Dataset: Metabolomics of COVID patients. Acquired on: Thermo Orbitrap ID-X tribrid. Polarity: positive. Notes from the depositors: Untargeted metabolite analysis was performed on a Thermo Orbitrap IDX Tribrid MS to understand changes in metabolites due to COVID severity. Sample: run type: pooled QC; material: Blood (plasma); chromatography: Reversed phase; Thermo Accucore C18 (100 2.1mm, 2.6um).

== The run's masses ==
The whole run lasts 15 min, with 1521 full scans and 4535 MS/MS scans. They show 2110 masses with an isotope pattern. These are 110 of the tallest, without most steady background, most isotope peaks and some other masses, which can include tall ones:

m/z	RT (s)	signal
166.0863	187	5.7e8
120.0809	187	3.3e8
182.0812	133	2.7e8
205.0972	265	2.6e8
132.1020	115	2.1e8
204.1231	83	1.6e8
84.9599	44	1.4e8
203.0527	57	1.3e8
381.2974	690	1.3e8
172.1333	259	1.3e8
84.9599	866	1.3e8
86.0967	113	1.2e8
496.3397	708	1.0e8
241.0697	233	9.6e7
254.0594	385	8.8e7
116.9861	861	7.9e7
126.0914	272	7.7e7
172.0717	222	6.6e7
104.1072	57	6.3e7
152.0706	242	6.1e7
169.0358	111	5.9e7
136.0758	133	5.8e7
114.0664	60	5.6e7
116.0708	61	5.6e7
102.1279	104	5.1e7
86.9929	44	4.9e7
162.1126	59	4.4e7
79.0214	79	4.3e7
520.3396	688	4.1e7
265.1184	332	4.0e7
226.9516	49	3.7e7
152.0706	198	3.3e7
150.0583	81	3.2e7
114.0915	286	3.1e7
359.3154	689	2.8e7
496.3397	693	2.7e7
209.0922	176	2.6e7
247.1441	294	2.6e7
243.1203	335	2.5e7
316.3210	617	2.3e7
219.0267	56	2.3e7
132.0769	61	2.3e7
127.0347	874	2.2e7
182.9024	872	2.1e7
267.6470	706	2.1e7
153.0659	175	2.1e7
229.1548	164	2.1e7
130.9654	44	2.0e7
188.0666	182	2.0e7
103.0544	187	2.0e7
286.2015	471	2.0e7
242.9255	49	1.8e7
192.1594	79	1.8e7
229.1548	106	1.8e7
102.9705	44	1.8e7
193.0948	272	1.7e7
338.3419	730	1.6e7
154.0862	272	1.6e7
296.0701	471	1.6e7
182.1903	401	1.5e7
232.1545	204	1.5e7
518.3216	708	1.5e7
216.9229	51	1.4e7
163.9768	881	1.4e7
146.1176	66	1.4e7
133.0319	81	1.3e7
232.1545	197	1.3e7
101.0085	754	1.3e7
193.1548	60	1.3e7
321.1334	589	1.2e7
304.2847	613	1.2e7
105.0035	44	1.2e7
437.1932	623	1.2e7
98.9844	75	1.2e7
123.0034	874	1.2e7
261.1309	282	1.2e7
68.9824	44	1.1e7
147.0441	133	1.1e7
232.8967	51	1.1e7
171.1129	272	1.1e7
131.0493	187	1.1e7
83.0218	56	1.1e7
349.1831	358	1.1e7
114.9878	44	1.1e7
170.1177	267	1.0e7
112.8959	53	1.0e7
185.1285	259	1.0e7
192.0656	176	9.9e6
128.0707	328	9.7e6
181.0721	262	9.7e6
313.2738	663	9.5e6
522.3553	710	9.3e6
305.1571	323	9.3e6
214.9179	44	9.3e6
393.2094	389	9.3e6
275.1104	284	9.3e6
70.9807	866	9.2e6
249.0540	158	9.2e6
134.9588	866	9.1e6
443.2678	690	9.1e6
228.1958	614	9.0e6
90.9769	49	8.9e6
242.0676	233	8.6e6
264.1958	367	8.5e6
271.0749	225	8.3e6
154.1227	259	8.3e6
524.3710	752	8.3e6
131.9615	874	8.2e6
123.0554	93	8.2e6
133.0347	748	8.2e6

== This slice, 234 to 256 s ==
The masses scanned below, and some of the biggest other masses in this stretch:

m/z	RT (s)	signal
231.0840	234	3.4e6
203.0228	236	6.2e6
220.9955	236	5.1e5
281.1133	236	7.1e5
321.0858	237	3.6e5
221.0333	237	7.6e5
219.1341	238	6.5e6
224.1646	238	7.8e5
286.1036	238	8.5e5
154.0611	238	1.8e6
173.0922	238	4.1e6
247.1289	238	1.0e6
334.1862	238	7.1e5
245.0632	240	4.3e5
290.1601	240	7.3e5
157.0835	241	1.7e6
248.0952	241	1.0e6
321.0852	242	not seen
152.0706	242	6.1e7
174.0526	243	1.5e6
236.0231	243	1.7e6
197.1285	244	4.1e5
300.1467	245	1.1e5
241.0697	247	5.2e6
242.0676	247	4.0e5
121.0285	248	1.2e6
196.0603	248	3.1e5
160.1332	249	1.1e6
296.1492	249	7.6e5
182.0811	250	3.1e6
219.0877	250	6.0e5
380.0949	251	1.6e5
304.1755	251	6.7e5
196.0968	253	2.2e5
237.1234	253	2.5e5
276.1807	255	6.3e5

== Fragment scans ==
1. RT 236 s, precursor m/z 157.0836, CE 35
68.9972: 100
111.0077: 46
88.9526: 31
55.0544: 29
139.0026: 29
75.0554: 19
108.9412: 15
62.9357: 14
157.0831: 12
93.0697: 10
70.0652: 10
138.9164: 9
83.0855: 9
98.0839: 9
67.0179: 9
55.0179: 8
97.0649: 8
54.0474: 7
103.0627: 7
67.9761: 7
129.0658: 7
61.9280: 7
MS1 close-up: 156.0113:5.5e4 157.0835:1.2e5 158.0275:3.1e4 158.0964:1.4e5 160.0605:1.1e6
Small ions: 129.0658 C5H9N2O2+.

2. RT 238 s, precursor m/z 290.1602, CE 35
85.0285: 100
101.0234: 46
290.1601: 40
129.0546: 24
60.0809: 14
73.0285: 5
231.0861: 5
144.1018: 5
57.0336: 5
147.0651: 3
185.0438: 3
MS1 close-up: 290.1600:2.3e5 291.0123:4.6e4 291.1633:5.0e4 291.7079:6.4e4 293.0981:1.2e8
Level 3: CAR 6:1;O2 | C13H23NO6 | [M+H]+. The places of the oxygens and of any double bond are not determined.
Assigned peaks:
- m/z 57.0336 C3H5O+
- m/z 60.0809 C3H10N+
- m/z 73.0285 C3H5O2+
- m/z 85.0285 C4H5O2+
- m/z 101.0234 C4H5O3+
- m/z 129.0546 C6H9O3+
- m/z 144.1018 C7H14NO2+
- m/z 231.0861 C10H15O6+ (loss of C3H9N)
- m/z 290.1601 C13H24NO6+ (precursor)

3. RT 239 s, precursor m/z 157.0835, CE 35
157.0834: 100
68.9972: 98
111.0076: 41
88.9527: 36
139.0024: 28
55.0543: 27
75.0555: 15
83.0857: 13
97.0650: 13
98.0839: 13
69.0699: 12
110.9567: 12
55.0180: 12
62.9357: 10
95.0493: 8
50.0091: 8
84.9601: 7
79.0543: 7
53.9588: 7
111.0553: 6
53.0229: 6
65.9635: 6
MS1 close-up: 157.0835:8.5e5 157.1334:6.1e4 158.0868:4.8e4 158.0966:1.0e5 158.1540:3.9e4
Small ions: 111.0553 C5H7N2O+.

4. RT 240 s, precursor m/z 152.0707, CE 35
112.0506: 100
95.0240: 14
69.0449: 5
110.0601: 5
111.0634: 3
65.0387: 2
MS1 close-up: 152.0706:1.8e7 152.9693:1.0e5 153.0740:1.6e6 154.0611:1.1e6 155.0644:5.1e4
Tentative composition C8H10NO2+.

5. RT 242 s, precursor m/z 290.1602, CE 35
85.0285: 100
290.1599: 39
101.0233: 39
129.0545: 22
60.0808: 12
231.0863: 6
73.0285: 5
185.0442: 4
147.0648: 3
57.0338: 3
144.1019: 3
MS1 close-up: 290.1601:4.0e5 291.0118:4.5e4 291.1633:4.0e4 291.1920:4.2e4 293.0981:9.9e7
CAR 6:1;O2, C13H23NO6, [M+H]+; acylcarnitine by its class-specific fragments. The places of the oxygens and of any double bond are not determined.
Assigned peaks:
- m/z 60.0808 C3H10N+
- m/z 73.0285 C3H5O2+
- m/z 85.0285 C4H5O2+
- m/z 101.0233 C4H5O3+
- m/z 129.0545 C6H9O3+
- m/z 231.0863 C10H15O6+ (loss of C3H9N)
- m/z 290.1599 C13H24NO6+ (precursor)

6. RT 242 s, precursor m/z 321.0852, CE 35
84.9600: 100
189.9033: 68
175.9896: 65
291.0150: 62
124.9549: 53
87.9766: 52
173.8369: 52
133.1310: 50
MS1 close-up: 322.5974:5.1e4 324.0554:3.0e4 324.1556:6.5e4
Probably not a sample metabolite as such: calcium adduct ion, CaC11H21O8+. A better scan would help confirm this. Confidence 0.67.

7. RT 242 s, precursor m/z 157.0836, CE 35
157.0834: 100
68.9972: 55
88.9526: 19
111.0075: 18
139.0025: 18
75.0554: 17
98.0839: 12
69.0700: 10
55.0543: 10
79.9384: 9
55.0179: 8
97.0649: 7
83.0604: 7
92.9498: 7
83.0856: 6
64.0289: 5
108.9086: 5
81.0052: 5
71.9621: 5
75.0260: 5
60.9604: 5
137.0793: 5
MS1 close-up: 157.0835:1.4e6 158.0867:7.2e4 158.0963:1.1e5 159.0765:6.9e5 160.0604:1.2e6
Small ions: 83.0604 C4H7N2+.

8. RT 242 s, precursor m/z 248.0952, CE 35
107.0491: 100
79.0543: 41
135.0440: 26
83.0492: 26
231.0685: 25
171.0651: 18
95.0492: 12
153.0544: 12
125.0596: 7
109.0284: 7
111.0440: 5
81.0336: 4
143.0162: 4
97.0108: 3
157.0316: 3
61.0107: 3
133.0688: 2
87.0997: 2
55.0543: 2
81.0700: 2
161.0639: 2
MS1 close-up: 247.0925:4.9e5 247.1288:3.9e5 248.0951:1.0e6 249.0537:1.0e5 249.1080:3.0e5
Ion formula C10H18NO4S+; adduct and structure open. Confidence 0.99.
Assigned peaks:
- m/z 79.0543 C6H7+
- m/z 81.0336 C5H5O+
- m/z 83.0492 C5H7O+
- m/z 95.0492 C6H7O+
- m/z 107.0491 C7H7O+
- m/z 109.0284 C6H5O2+
- m/z 111.0440 C6H7O2+
- m/z 125.0596 C7H9O2+
- m/z 135.0440 C8H7O2+
- m/z 153.0544 C8H9O3+
- m/z 171.0651 C8H11O4+ (loss of C2H7NS)
- m/z 231.0685 C10H15O4S+ (loss of NH3)

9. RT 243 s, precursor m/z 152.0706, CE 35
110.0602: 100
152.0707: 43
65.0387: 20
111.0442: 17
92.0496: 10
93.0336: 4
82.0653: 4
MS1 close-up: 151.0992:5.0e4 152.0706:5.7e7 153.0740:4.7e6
[M+H]+ of C8H9NO2; best candidate, uncertain: Acetaminophen, CC(=O)Nc1ccc(O)cc1. Confidence 0.59. Class: Phenols.
Chance of each structure for C8H9NO2 [M+H]+:
- Acetaminophen, CC(=O)Nc1ccc(O)cc1 (59%)
- none of these (41%)
Assigned peaks:
- m/z 65.0387 C5H5+ (loss of C3H5NO2)
- m/z 92.0496 C6H6N+ (loss of C2H4O2)
- m/z 93.0336 C6H5O+ (loss of C2H5NO)
- m/z 110.0602 C6H8NO+ (loss of C2H2O)
- m/z 111.0442 C6H7O2+ (loss of C2H3N)
- m/z 152.0707 C8H10NO2+ (precursor)

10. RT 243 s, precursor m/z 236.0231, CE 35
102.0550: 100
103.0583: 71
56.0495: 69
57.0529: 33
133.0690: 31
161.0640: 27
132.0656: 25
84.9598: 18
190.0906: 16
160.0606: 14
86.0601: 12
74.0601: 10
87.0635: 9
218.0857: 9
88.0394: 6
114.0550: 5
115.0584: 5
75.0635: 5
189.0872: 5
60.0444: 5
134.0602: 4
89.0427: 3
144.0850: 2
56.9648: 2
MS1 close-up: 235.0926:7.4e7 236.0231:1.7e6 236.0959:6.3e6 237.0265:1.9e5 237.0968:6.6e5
Small ions: 160.0606 C6H10NO4+, 132.0656 C5H10NO3+, 114.0550 C5H8NO2+, 102.0550 C4H8NO2+, 88.0394 C3H6NO2+, 86.0601 C4H8NO+, 74.0601 C3H8NO+, 56.0495 C3H6N+. The spectrum may be mixed.

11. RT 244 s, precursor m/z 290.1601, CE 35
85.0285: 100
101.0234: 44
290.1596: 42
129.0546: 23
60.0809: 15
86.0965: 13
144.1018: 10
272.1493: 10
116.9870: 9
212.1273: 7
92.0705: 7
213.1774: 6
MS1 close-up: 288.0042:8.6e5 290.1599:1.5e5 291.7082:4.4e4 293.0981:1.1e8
[M+H]+ of CAR 6:1;O2, C13H23NO6 (rule-based lipid annotation). The places of the oxygens and of any double bond are not determined.
Assigned peaks:
- m/z 60.0809 C3H10N+
- m/z 85.0285 C4H5O2+
- m/z 86.0965 C5H12N+
- m/z 92.0705 C3H10NO2+
- m/z 101.0234 C4H5O3+
- m/z 129.0546 C6H9O3+
- m/z 144.1018 C7H14NO2+
- m/z 212.1273 C11H18NO3+ (loss of C2H6O3)
- m/z 272.1493 C13H22NO5+ (loss of H2O)
- m/z 290.1596 C13H24NO6+ (precursor)

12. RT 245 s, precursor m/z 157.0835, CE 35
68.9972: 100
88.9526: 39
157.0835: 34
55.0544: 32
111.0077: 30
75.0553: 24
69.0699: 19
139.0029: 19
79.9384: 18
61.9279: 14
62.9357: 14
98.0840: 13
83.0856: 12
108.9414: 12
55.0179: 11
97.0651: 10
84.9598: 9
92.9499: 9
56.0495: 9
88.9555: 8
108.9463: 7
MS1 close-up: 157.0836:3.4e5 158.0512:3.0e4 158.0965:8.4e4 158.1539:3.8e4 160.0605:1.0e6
Unknown.

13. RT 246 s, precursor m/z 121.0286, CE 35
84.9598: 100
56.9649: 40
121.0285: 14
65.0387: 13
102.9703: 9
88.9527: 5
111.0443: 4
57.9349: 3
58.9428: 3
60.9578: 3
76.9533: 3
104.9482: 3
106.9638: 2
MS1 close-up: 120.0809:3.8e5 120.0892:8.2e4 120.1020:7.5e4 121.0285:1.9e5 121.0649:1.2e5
Ion formula C7H5O2+; adduct and structure open. Possibly formed in the source. Much of the strong signal is not assigned to this ion.

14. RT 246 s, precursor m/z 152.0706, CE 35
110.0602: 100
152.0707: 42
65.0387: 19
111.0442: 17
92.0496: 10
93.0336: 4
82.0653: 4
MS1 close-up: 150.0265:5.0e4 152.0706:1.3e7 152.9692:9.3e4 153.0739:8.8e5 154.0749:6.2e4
[M+H]+ of C8H9NO2; best candidate, uncertain: Acetaminophen, CC(=O)Nc1ccc(O)cc1. Confidence 0.59. Class: Phenols.
Chance of each structure for C8H9NO2 [M+H]+:
- Acetaminophen, CC(=O)Nc1ccc(O)cc1 (59%)
- none of these (41%)
Assigned peaks:
- m/z 65.0387 C5H5+ (loss of C3H5NO2)
- m/z 82.0653 C5H8N+ (loss of C3H2O2)
- m/z 92.0496 C6H6N+ (loss of C2H4O2)
- m/z 93.0336 C6H5O+ (loss of C2H5NO)
- m/z 110.0602 C6H8NO+ (loss of C2H2O)
- m/z 111.0442 C6H7O2+ (loss of C2H3N)
- m/z 152.0707 C8H10NO2+ (precursor)

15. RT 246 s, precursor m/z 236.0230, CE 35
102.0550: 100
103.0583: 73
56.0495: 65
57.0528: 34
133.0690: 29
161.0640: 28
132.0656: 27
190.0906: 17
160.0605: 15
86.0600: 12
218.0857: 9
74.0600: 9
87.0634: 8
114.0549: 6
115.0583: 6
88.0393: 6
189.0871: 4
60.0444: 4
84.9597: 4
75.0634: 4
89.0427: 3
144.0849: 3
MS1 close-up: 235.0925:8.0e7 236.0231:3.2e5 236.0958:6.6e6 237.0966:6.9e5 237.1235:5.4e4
Small ions: 160.0605 C6H10NO4+, 132.0656 C5H10NO3+, 114.0549 C5H8NO2+, 102.0550 C4H8NO2+, 88.0393 C3H6NO2+, 86.0600 C4H8NO+, 74.0600 C3H8NO+, 56.0495 C3H6N+. The spectrum may be mixed.

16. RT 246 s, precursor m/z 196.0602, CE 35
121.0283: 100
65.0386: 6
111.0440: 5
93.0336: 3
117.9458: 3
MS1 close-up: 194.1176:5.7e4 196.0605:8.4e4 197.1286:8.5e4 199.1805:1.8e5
Ion formula C9H10NO4+; adduct and structure open. Confidence 1.00.
Assigned peaks:
- m/z 65.0386 C5H5+
- m/z 111.0440 C6H7O2+ (loss of C3H3NO2)
- m/z 121.0283 C7H5O2+ (loss of C2H5NO2)

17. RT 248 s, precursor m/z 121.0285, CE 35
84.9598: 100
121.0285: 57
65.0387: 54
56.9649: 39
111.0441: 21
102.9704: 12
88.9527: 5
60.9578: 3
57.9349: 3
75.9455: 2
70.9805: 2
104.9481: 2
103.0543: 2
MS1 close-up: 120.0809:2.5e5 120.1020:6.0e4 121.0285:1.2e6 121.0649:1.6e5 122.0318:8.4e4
Ion formula C7H5O2+; adduct and structure open. Possibly formed in the source. Much of the strong signal is not assigned to this ion.

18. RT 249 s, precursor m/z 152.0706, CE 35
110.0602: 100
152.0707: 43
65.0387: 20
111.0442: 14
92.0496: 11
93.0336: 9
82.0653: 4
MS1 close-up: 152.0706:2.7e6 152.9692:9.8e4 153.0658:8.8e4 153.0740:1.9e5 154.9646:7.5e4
Acetaminophen, CC(=O)Nc1ccc(O)cc1; C8H9NO2, [M+H]+. No standard was run. Confidence 0.91.
Chance of each structure for C8H9NO2 [M+H]+:
- Acetaminophen, CC(=O)Nc1ccc(O)cc1 (91%)
- none of these (9%)
Assigned peaks:
- m/z 65.0387 C5H5+ (loss of C3H5NO2)
- m/z 82.0653 C5H8N+ (loss of C3H2O2)
- m/z 92.0496 C6H6N+ (loss of C2H4O2)
- m/z 93.0336 C6H5O+ (loss of C2H5NO)
- m/z 110.0602 C6H8NO+ (loss of C2H2O)
- m/z 111.0442 C6H7O2+ (loss of C2H3N)
- m/z 152.0707 C8H10NO2+ (precursor)

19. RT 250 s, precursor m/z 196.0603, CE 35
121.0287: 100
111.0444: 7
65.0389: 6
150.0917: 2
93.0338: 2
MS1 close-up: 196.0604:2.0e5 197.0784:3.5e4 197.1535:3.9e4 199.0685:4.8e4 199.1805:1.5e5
Ion formula C9H10NO4+; adduct and structure open. Confidence 1.00.
Assigned peaks:
- m/z 65.0389 C5H5+
- m/z 111.0444 C6H7O2+ (loss of C3H3NO2)
- m/z 121.0287 C7H5O2+ (loss of C2H5NO2)

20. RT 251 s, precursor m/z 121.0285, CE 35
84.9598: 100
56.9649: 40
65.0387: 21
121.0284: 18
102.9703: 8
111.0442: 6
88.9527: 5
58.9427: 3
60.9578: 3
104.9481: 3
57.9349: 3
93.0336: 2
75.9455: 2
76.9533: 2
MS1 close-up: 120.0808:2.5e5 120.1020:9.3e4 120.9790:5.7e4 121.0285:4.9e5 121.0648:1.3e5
Ion formula C7H5O2+; adduct and structure open. Possibly formed in the source. Much of the strong signal is not assigned to this ion.

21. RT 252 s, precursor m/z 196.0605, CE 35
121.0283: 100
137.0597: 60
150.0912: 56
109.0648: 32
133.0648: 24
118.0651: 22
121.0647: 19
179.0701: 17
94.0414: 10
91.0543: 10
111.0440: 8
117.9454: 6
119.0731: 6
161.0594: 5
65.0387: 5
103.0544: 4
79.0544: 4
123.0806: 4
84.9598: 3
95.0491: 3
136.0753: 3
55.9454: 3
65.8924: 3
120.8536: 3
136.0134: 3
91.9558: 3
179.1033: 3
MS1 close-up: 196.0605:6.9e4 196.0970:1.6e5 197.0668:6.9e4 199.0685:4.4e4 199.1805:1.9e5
Likely formula C9H9NO4 ([M+H]+, ion C9H10NO4+). Confidence 1.00.
Chance of each structure for C9H9NO4 [M+H]+:
- Salicyluric acid, O=C(O)CNC(=O)c1ccccc1O (20%)
- 4-Hydroxyhippuric acid, O=C(O)CNC(=O)c1ccc(O)cc1 (7%)
- m-Hydroxyhippuric acid, O=C(O)CNC(=O)c1cccc(O)c1 (7%)
- none of these (66%)
Assigned peaks:
- m/z 65.0387 C5H5+
- m/z 91.0543 C7H7+
- m/z 94.0414 C6H6O+•
- m/z 103.0544 C8H7+ (loss of CH3NO4)
- m/z 109.0648 C7H9O+ (loss of C2HNO3)
- m/z 111.0440 C6H7O2+ (loss of C3H3NO2)
- m/z 118.0651 C8H8N+ (loss of CH2O4)
- m/z 121.0283 C7H5O2+ (loss of C2H5NO2)
- m/z 121.0647 C8H9O+ (loss of CHNO3)
- m/z 137.0597 C8H9O2+ (loss of CHNO2)

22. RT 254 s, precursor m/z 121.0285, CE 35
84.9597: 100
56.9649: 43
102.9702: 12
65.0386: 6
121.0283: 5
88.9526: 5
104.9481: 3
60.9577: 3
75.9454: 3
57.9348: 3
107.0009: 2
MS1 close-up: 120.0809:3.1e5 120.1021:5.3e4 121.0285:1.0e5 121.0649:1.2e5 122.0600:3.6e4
Ion formula C7H5O2+; adduct and structure open. Possibly formed in the source. Much of the strong signal is not assigned to this ion. The spectrum may be mixed.

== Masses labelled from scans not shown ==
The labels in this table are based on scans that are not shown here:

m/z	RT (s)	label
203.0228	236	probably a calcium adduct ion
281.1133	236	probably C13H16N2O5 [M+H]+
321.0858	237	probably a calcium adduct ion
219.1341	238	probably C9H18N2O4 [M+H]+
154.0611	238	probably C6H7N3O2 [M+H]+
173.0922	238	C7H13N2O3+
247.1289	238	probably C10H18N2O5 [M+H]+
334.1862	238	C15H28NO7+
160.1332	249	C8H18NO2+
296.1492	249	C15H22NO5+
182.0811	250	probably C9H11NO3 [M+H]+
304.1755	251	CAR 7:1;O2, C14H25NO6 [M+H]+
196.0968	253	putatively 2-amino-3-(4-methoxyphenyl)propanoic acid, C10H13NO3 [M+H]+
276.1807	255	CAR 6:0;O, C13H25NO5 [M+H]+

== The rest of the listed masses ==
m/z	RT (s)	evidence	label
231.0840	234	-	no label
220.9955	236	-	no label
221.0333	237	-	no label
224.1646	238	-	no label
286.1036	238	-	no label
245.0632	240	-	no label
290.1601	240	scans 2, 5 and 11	CAR 6:1;O2, C13H23NO6 [M+H]+
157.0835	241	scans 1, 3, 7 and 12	no label
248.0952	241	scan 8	C10H18NO4S+
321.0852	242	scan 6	probably a calcium adduct ion (not in the survey scan, so doubtful)
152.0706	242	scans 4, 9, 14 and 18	Acetaminophen, C8H9NO2 [M+H]+
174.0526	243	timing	probably [M+Na]+ of the molecule that gives 152.0706 (Acetaminophen)
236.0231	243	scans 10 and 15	no label
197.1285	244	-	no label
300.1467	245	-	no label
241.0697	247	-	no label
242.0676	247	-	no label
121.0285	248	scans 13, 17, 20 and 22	probably C7H5O2+ (the spectrum may be mixed)
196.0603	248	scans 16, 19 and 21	probably C9H9NO4 [M+H]+
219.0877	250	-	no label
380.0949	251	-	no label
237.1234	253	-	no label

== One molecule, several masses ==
- At 242 s, 2 masses probably come from one molecule, Acetaminophen (C8H9NO2): 152.0706 [M+H]+ and 174.0526 [M+Na]+.